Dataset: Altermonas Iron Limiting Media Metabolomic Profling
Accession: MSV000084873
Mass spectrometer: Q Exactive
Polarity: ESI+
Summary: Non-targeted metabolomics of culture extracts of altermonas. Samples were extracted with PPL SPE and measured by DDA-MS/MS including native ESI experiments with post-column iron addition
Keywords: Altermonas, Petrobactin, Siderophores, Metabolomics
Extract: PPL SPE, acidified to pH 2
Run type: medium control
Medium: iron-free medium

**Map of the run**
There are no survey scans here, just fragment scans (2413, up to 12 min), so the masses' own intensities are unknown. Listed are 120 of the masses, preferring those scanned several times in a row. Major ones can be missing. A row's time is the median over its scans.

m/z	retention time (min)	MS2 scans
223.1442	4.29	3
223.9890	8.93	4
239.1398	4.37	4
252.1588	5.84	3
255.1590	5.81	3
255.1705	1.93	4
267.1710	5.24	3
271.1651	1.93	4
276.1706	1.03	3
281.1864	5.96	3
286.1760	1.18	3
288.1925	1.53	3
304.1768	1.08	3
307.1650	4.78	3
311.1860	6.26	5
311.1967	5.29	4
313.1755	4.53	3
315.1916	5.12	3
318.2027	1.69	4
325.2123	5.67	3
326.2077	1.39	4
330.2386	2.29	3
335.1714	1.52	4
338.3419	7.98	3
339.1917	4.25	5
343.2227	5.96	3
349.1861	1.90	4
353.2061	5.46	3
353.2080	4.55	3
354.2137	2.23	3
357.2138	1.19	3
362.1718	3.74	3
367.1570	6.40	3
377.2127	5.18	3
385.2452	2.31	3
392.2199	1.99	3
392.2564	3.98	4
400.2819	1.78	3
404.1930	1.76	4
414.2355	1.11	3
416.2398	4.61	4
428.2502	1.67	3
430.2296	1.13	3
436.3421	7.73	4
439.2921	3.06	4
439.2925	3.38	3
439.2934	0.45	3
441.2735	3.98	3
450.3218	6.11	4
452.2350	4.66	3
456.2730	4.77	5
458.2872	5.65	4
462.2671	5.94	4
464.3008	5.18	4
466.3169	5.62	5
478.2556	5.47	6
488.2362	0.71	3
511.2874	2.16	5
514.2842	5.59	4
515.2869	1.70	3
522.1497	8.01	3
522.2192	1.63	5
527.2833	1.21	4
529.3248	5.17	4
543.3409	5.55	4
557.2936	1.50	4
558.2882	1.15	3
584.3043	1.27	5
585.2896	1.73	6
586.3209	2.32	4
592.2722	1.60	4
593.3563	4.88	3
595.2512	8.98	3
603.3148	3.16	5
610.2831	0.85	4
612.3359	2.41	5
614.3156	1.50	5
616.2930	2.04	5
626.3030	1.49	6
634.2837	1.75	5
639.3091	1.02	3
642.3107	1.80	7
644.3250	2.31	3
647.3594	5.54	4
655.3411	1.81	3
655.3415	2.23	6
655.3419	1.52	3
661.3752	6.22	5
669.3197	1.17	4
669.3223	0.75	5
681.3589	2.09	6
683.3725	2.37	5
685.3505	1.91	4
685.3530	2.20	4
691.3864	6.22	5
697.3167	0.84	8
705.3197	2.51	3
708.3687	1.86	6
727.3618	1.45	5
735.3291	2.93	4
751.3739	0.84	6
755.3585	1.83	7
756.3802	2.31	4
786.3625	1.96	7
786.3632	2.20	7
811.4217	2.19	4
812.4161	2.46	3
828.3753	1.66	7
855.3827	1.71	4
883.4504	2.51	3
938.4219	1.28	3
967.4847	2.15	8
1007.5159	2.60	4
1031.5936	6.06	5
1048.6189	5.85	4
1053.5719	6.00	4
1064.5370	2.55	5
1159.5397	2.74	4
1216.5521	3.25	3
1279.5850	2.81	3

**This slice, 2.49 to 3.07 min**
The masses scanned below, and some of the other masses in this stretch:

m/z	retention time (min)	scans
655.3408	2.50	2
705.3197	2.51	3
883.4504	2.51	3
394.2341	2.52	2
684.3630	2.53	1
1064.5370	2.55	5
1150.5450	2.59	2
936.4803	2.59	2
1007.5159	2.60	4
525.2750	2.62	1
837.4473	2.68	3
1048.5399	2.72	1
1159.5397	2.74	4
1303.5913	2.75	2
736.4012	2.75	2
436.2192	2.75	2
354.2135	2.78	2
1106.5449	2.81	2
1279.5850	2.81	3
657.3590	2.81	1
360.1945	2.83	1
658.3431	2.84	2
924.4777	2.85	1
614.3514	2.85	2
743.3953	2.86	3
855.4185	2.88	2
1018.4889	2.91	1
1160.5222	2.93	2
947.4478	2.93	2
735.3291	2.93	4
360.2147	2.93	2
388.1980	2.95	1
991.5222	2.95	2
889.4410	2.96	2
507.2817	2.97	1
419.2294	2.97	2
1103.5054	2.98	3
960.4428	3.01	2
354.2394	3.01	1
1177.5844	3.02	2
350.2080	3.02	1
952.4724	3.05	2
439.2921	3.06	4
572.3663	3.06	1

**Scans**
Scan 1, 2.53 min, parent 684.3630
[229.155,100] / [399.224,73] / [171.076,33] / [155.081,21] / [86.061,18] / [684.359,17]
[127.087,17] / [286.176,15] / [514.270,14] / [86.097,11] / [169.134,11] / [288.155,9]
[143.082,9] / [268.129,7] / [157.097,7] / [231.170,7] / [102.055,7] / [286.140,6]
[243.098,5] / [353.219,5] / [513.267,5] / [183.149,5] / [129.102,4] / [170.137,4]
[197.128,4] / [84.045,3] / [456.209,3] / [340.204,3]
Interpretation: By mass alone: 171.076 C7H11N2O3+, 143.082 C6H11N2O2+, 102.055 C4H8NO2+, 86.097 C5H12N+, 86.061 C4H8NO+. Formula: undetermined. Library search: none.

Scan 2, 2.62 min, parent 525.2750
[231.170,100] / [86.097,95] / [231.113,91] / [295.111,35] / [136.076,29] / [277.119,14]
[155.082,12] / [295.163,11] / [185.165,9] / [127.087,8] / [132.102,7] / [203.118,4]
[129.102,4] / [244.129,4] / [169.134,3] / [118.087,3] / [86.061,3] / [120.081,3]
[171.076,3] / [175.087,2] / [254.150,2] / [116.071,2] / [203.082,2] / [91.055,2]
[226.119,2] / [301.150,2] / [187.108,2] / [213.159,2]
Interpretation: By mass alone: 86.097 C5H12N+. Ranked ion formulas (unconfirmed): C33H37N2O4+ 0.13. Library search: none.

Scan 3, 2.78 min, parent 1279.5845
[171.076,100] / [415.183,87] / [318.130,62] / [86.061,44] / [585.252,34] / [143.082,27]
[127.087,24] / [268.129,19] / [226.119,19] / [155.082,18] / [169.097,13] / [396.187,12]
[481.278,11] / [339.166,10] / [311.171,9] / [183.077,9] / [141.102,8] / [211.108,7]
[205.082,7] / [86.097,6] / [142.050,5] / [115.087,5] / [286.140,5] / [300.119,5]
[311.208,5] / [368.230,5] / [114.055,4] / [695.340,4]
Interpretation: By mass alone: 171.076 C7H11N2O3+, 143.082 C6H11N2O2+, 142.050 C6H8NO3+, 127.087 C6H11N2O+, 115.087 C5H11N2O+, 86.097 C5H12N+, 86.061 C4H8NO+. Formula: undetermined. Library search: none.

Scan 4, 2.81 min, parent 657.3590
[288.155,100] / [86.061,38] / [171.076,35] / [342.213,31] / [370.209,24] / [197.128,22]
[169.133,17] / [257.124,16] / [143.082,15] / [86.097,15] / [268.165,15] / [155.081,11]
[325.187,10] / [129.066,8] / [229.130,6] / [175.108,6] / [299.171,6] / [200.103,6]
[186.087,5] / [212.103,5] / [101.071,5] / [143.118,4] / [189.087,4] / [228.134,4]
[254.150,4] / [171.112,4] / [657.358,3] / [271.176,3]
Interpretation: Ion C28H49N8O10+, likely [M+H]+ of C28H48N8O10; structure open. Confidence 0.77.
Peak assignments:
657.358 = C28H49N8O10+ (precursor)
268.165 = C13H22N3O3+
229.130 = C9H17N4O3+
212.103 = C9H14N3O3+
200.103 = C8H14N3O3+
197.128 = C10H17N2O2+
186.087 = C7H12N3O3+
175.108 = C7H15N2O3+
171.076 = C7H11N2O3+
169.133 = C9H17N2O+
155.081 = C7H11N2O2+
143.082 = C6H11N2O2+
129.066 = C5H9N2O2+
101.071 = C4H9N2O+
86.097 = C5H12N+
86.061 = C4H8NO+

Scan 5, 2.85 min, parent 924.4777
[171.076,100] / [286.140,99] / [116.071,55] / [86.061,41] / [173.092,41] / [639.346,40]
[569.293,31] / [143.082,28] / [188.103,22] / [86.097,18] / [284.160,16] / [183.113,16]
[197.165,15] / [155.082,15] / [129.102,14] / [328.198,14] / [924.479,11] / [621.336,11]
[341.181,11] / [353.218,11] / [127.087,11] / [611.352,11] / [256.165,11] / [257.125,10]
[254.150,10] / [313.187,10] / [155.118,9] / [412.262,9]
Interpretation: By mass alone: 173.092 C7H13N2O3+, 171.076 C7H11N2O3+, 143.082 C6H11N2O2+, 116.071 C5H10NO2+, 86.097 C5H12N+, 86.061 C4H8NO+. Formula: undetermined. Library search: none.

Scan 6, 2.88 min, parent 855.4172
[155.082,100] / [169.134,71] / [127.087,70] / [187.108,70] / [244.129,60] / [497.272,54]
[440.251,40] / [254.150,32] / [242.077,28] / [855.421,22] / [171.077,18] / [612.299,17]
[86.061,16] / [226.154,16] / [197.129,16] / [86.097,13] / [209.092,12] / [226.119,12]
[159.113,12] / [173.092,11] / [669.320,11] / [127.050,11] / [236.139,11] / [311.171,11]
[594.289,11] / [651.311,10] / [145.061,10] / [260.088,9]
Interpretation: By mass alone: 173.092 C7H13N2O3+, 171.077 C7H11N2O3+, 145.061 C5H9N2O3+, 86.097 C5H12N+, 86.061 C4H8NO+. Formula: undetermined. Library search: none.

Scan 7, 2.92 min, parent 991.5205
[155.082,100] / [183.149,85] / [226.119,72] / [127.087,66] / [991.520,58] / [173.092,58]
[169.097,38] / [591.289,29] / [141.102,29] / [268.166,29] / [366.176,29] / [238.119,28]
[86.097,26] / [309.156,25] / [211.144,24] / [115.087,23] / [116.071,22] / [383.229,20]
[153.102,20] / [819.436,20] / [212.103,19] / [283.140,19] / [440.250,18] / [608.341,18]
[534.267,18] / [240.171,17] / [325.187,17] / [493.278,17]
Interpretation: By mass alone: 173.092 C7H13N2O3+, 116.071 C5H10NO2+, 115.087 C5H11N2O+, 86.097 C5H12N+. Formula: undetermined. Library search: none.

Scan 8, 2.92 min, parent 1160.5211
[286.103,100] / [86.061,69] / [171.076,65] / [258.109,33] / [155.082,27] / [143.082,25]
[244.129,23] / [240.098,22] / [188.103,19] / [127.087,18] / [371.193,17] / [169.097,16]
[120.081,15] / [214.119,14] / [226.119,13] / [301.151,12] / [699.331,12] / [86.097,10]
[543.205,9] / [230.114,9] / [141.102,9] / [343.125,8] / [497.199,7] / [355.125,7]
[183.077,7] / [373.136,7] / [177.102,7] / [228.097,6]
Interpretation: By mass alone: 171.076 C7H11N2O3+, 143.082 C6H11N2O2+, 127.087 C6H11N2O+, 120.081 C8H10N+, 86.097 C5H12N+, 86.061 C4H8NO+. Formula: undetermined. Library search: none.

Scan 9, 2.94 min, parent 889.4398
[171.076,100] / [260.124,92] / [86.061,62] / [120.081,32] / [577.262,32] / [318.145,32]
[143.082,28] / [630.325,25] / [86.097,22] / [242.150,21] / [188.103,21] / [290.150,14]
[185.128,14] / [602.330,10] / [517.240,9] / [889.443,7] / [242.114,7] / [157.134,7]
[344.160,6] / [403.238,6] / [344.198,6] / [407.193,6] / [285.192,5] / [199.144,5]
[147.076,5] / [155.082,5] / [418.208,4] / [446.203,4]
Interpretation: Tentative composition C40H61N10O13+. Confidence 0.56.
Peak assignments:
889.443 = C40H61N10O13+ (precursor)
344.198 = C19H26N3O3+
290.150 = C15H20N3O3+
285.192 = C13H25N4O3+
242.150 = C11H20N3O3+
199.144 = C10H19N2O2+
188.103 = C7H14N3O3+
185.128 = C9H17N2O2+
171.076 = C7H11N2O3+
157.134 = C8H17N2O+
155.082 = C7H11N2O2+
147.076 = C5H11N2O3+
143.082 = C6H11N2O2+
120.081 = C8H10N+
86.097 = C5H12N+
86.061 = C4H8NO+

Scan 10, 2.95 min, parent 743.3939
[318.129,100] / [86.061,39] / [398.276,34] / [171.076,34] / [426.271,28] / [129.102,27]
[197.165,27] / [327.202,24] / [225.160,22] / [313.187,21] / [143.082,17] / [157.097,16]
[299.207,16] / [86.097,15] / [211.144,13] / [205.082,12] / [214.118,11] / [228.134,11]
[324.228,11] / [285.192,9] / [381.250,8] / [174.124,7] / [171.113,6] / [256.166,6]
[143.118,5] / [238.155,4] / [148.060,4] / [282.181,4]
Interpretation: Tentative composition C32H55N8O12+. Confidence 0.68.
Peak assignments:
324.228 = C17H30N3O3+
299.207 = C14H27N4O3+
285.192 = C13H25N4O3+
256.166 = C12H22N3O3+
238.155 = C12H20N3O2+
228.134 = C10H18N3O3+
225.160 = C12H21N2O2+
214.118 = C9H16N3O3+
211.144 = C11H19N2O2+
205.082 = C7H13N2O5+
197.165 = C11H21N2O+
174.124 = C7H16N3O2+
171.113 = C8H15N2O2+
171.076 = C7H11N2O3+
157.097 = C7H13N2O2+
148.060 = C5H10NO4+
143.118 = C7H15N2O+
143.082 = C6H11N2O2+
129.102 = C6H13N2O+
86.097 = C5H12N+
86.061 = C4H8NO+

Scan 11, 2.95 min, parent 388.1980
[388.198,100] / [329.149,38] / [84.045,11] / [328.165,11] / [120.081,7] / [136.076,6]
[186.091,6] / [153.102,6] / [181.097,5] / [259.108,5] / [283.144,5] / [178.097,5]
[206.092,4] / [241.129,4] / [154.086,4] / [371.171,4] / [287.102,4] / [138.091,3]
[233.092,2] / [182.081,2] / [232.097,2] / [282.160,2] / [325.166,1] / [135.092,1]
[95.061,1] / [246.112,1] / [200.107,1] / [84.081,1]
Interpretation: Ion C19H26N5O4+, likely [M+H]+ of C19H25N5O4; structure open. Confidence 0.74.
Peak assignments:
388.198 = C19H26N5O4+ (precursor)
371.171 = C19H23N4O4+
329.149 = C18H21N2O4+
328.165 = C18H22N3O3+
287.102 = C15H15N2O4+
283.144 = C17H19N2O2+
282.160 = C17H20N3O+
259.108 = C14H15N2O3+
241.129 = C10H17N4O3+
233.092 = C12H13N2O3+
232.097 = C13H14NO3+
206.092 = C10H12N3O2+
186.091 = C12H12NO+
182.081 = C9H12NO3+
181.097 = C9H13N2O2+
178.097 = C9H12N3O+
154.086 = C8H12NO2+
153.102 = C8H13N2O+
138.091 = C8H12NO+
136.076 = C8H10NO+
120.081 = C8H10N+
84.045 = C4H6NO+

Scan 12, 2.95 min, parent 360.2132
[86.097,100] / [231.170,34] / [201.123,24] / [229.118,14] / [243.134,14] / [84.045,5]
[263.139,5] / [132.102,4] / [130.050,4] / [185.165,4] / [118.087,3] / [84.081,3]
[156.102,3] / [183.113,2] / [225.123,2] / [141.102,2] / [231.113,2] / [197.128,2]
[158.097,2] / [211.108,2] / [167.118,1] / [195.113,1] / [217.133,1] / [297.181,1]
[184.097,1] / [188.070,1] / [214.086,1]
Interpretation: Ion C16H30N3O6+, likely [M+H]+ of C16H29N3O6; structure open. This scan alone may not settle the call. Confidence 0.82.
Peak assignments:
263.139 = C14H19N2O3+
243.134 = C11H19N2O4+
231.170 = C11H23N2O3+
229.118 = C10H17N2O4+
201.123 = C9H17N2O3+
132.102 = C6H14NO2+
86.097 = C5H12N+
84.045 = C4H6NO+

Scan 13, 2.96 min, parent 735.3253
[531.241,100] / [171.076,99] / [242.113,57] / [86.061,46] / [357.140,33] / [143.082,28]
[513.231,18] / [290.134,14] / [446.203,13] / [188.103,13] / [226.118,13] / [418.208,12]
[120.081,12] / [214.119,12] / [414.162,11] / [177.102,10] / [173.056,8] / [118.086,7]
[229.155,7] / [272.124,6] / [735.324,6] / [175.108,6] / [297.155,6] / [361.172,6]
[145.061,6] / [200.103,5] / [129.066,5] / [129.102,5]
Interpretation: Ion C32H47N8O12+, likely [M+H]+ of C32H46N8O12; structure open. Confidence 0.81.
Peak assignments:
735.324 = C32H47N8O12+ (precursor)
290.134 = C11H20N3O6+
242.113 = C10H16N3O4+
229.155 = C11H21N2O3+
226.118 = C10H16N3O3+
214.119 = C9H16N3O3+
200.103 = C8H14N3O3+
188.103 = C7H14N3O3+
177.102 = C10H13N2O+
175.108 = C7H15N2O3+
173.056 = C6H9N2O4+
171.076 = C7H11N2O3+
145.061 = C5H9N2O3+
143.082 = C6H11N2O2+
129.102 = C6H13N2O+
129.066 = C5H9N2O2+
120.081 = C8H10N+
118.086 = C5H12NO2+
86.061 = C4H8NO+
Possible structures for C32H46N8O12 [M+H]+ (probability):
0.14 CC(NC(=O)CNC(=O)C1CC(O)CN1C(=O)C(Cc1ccccc1)NC(=O)CN)C(=O)NC(CC(=O)O)C(=O)NCC(=O)NC(C(=O)O)C(C)C (in silico)
0.86 other

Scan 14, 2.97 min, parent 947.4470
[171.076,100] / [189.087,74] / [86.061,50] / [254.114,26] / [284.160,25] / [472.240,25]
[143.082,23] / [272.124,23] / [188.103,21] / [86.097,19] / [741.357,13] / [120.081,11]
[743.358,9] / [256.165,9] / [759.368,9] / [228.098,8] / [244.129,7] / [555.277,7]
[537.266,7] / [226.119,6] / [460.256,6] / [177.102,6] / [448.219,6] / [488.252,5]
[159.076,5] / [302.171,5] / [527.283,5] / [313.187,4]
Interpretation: [M+H]+ of C42H62N10O15; a weak lead is CC(C)CC(NC(=O)CNC(=O)C1CC(O)CN1C(=O)C(NC(=O)CNC(=O)C1CC(O)CN1C(=O)C(Cc1ccccc1)NC(=O)CN)C(C)O)C(=O)N1CC(O)CC1C(=O)NCC(=O)O or something close to it. Confidence 0.52.
Peak assignments:
284.160 = C13H22N3O4+
272.124 = C11H18N3O5+
256.165 = C12H22N3O3+
244.129 = C10H18N3O4+
228.098 = C9H14N3O4+
226.119 = C10H16N3O3+
189.087 = C7H13N2O4+
188.103 = C7H14N3O3+
177.102 = C10H13N2O+
171.076 = C7H11N2O3+
159.076 = C6H11N2O3+
143.082 = C6H11N2O2+
120.081 = C8H10N+
86.097 = C5H12N+
86.061 = C4H8NO+
Possible structures for C42H62N10O15 [M+H]+ (probability):
0.39 CC(C)CC(NC(=O)CNC(=O)C1CC(O)CN1C(=O)C(NC(=O)CNC(=O)C1CC(O)CN1C(=O)C(Cc1ccccc1)NC(=O)CN)C(C)O)C(=O)N1CC(O)CC1C(=O)NCC(=O)O
0.61 other

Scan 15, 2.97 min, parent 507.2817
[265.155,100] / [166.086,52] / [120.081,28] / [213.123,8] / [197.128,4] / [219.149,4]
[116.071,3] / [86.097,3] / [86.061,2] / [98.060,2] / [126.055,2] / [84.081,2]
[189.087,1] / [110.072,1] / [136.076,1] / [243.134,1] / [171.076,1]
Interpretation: Tentative composition C25H39N4O7+. This scan alone may not settle the call. Confidence 0.69.
Peak assignments:
265.155 = C14H21N2O3+
213.123 = C10H17N2O3+
166.086 = C9H12NO2+
120.081 = C8H10N+

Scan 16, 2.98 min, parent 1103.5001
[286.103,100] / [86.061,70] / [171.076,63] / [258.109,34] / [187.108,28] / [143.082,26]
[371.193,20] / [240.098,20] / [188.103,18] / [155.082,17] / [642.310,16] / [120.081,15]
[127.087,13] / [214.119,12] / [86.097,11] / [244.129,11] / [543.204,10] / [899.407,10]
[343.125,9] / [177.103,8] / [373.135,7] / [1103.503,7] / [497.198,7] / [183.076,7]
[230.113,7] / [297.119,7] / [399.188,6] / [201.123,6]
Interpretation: By mass alone: 171.076 C7H11N2O3+, 143.082 C6H11N2O2+, 120.081 C8H10N+, 86.097 C5H12N+, 86.061 C4H8NO+. Formula: undetermined. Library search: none.

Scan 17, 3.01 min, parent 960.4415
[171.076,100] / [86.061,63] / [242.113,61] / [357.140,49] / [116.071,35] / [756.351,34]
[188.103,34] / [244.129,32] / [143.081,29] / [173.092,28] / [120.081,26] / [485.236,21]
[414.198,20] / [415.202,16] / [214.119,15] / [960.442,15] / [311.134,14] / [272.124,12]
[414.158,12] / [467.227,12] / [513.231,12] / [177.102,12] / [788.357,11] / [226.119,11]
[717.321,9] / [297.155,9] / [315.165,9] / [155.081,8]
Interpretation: By mass alone: 173.092 C7H13N2O3+, 171.076 C7H11N2O3+, 143.081 C6H11N2O2+, 120.081 C8H10N+, 116.071 C5H10NO2+, 86.061 C4H8NO+. Formula: undetermined. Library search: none.

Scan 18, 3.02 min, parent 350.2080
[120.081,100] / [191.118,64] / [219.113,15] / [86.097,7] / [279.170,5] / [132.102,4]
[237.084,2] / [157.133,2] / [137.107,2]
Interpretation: Ion C18H28N3O4+, likely [M+H]+ of C18H27N3O4; structure open. Confidence 0.99.
Peak assignments:
279.170 = C15H23N2O3+
219.113 = C12H15N2O2+
191.118 = C11H15N2O+
120.081 = C8H10N+
86.097 = C5H12N+
Possible structures for C18H27N3O4 [M+H]+ (probability):
0.16 Ala-Phe-Leu, CC(C)CC(NC(=O)C(Cc1ccccc1)NC(=O)C(C)N)C(=O)O
0.12 Ala-Phe-Ile, CCC(C)C(NC(=O)C(Cc1ccccc1)NC(=O)C(C)N)C(=O)O
0.72 other

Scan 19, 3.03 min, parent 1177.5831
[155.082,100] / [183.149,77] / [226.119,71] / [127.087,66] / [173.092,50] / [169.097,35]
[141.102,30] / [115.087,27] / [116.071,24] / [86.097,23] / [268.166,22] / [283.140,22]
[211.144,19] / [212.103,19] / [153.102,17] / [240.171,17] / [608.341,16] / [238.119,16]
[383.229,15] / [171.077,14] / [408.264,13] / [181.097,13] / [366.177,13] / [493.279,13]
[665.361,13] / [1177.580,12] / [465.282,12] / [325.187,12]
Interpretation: By mass alone: 173.092 C7H13N2O3+, 116.071 C5H10NO2+, 115.087 C5H11N2O+, 86.097 C5H12N+. Formula: undetermined. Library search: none.

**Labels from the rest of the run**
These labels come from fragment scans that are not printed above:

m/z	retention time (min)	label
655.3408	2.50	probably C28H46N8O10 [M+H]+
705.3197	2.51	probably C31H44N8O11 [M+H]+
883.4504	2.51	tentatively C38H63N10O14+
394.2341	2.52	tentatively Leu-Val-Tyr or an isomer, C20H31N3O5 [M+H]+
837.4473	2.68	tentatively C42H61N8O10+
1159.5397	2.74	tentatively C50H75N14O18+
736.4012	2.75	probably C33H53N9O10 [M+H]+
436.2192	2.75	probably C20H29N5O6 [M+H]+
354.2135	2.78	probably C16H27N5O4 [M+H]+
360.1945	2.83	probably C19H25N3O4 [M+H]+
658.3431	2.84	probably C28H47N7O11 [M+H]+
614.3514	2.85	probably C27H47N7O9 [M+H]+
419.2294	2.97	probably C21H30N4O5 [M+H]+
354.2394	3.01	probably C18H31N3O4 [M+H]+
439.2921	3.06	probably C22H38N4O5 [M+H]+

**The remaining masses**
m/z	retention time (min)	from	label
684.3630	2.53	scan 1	no label
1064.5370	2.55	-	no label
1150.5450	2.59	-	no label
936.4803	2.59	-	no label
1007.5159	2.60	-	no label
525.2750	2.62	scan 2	no label
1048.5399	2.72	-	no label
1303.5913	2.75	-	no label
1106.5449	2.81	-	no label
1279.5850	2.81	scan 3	no label
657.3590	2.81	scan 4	probably C28H48N8O10 [M+H]+
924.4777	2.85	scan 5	no label
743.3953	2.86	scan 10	tentatively C32H55N8O12+
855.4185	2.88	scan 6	no label
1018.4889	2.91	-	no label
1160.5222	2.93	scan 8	no label
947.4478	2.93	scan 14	tentatively CC(C)CC(NC(=O)CNC(=O)C1CC(O)CN1C(=O)C(NC(=O)CNC(=O)C1CC(O)CN1C(=O)C(Cc1ccccc1)NC(=O)CN)C(C)O)C(=O)N1CC(O)CC1C(=O)NCC(=O)O or an isomer, C42H62N10O15 [M+H]+
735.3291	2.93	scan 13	probably C32H46N8O12 [M+H]+
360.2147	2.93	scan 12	probably C16H29N3O6 [M+H]+
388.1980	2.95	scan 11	probably C19H25N5O4 [M+H]+
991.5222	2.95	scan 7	no label
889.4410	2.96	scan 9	tentatively C40H61N10O13+
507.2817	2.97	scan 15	tentatively C25H39N4O7+
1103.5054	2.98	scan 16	no label
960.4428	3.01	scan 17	no label
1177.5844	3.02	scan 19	no label
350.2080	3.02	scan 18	probably C18H27N3O4 [M+H]+
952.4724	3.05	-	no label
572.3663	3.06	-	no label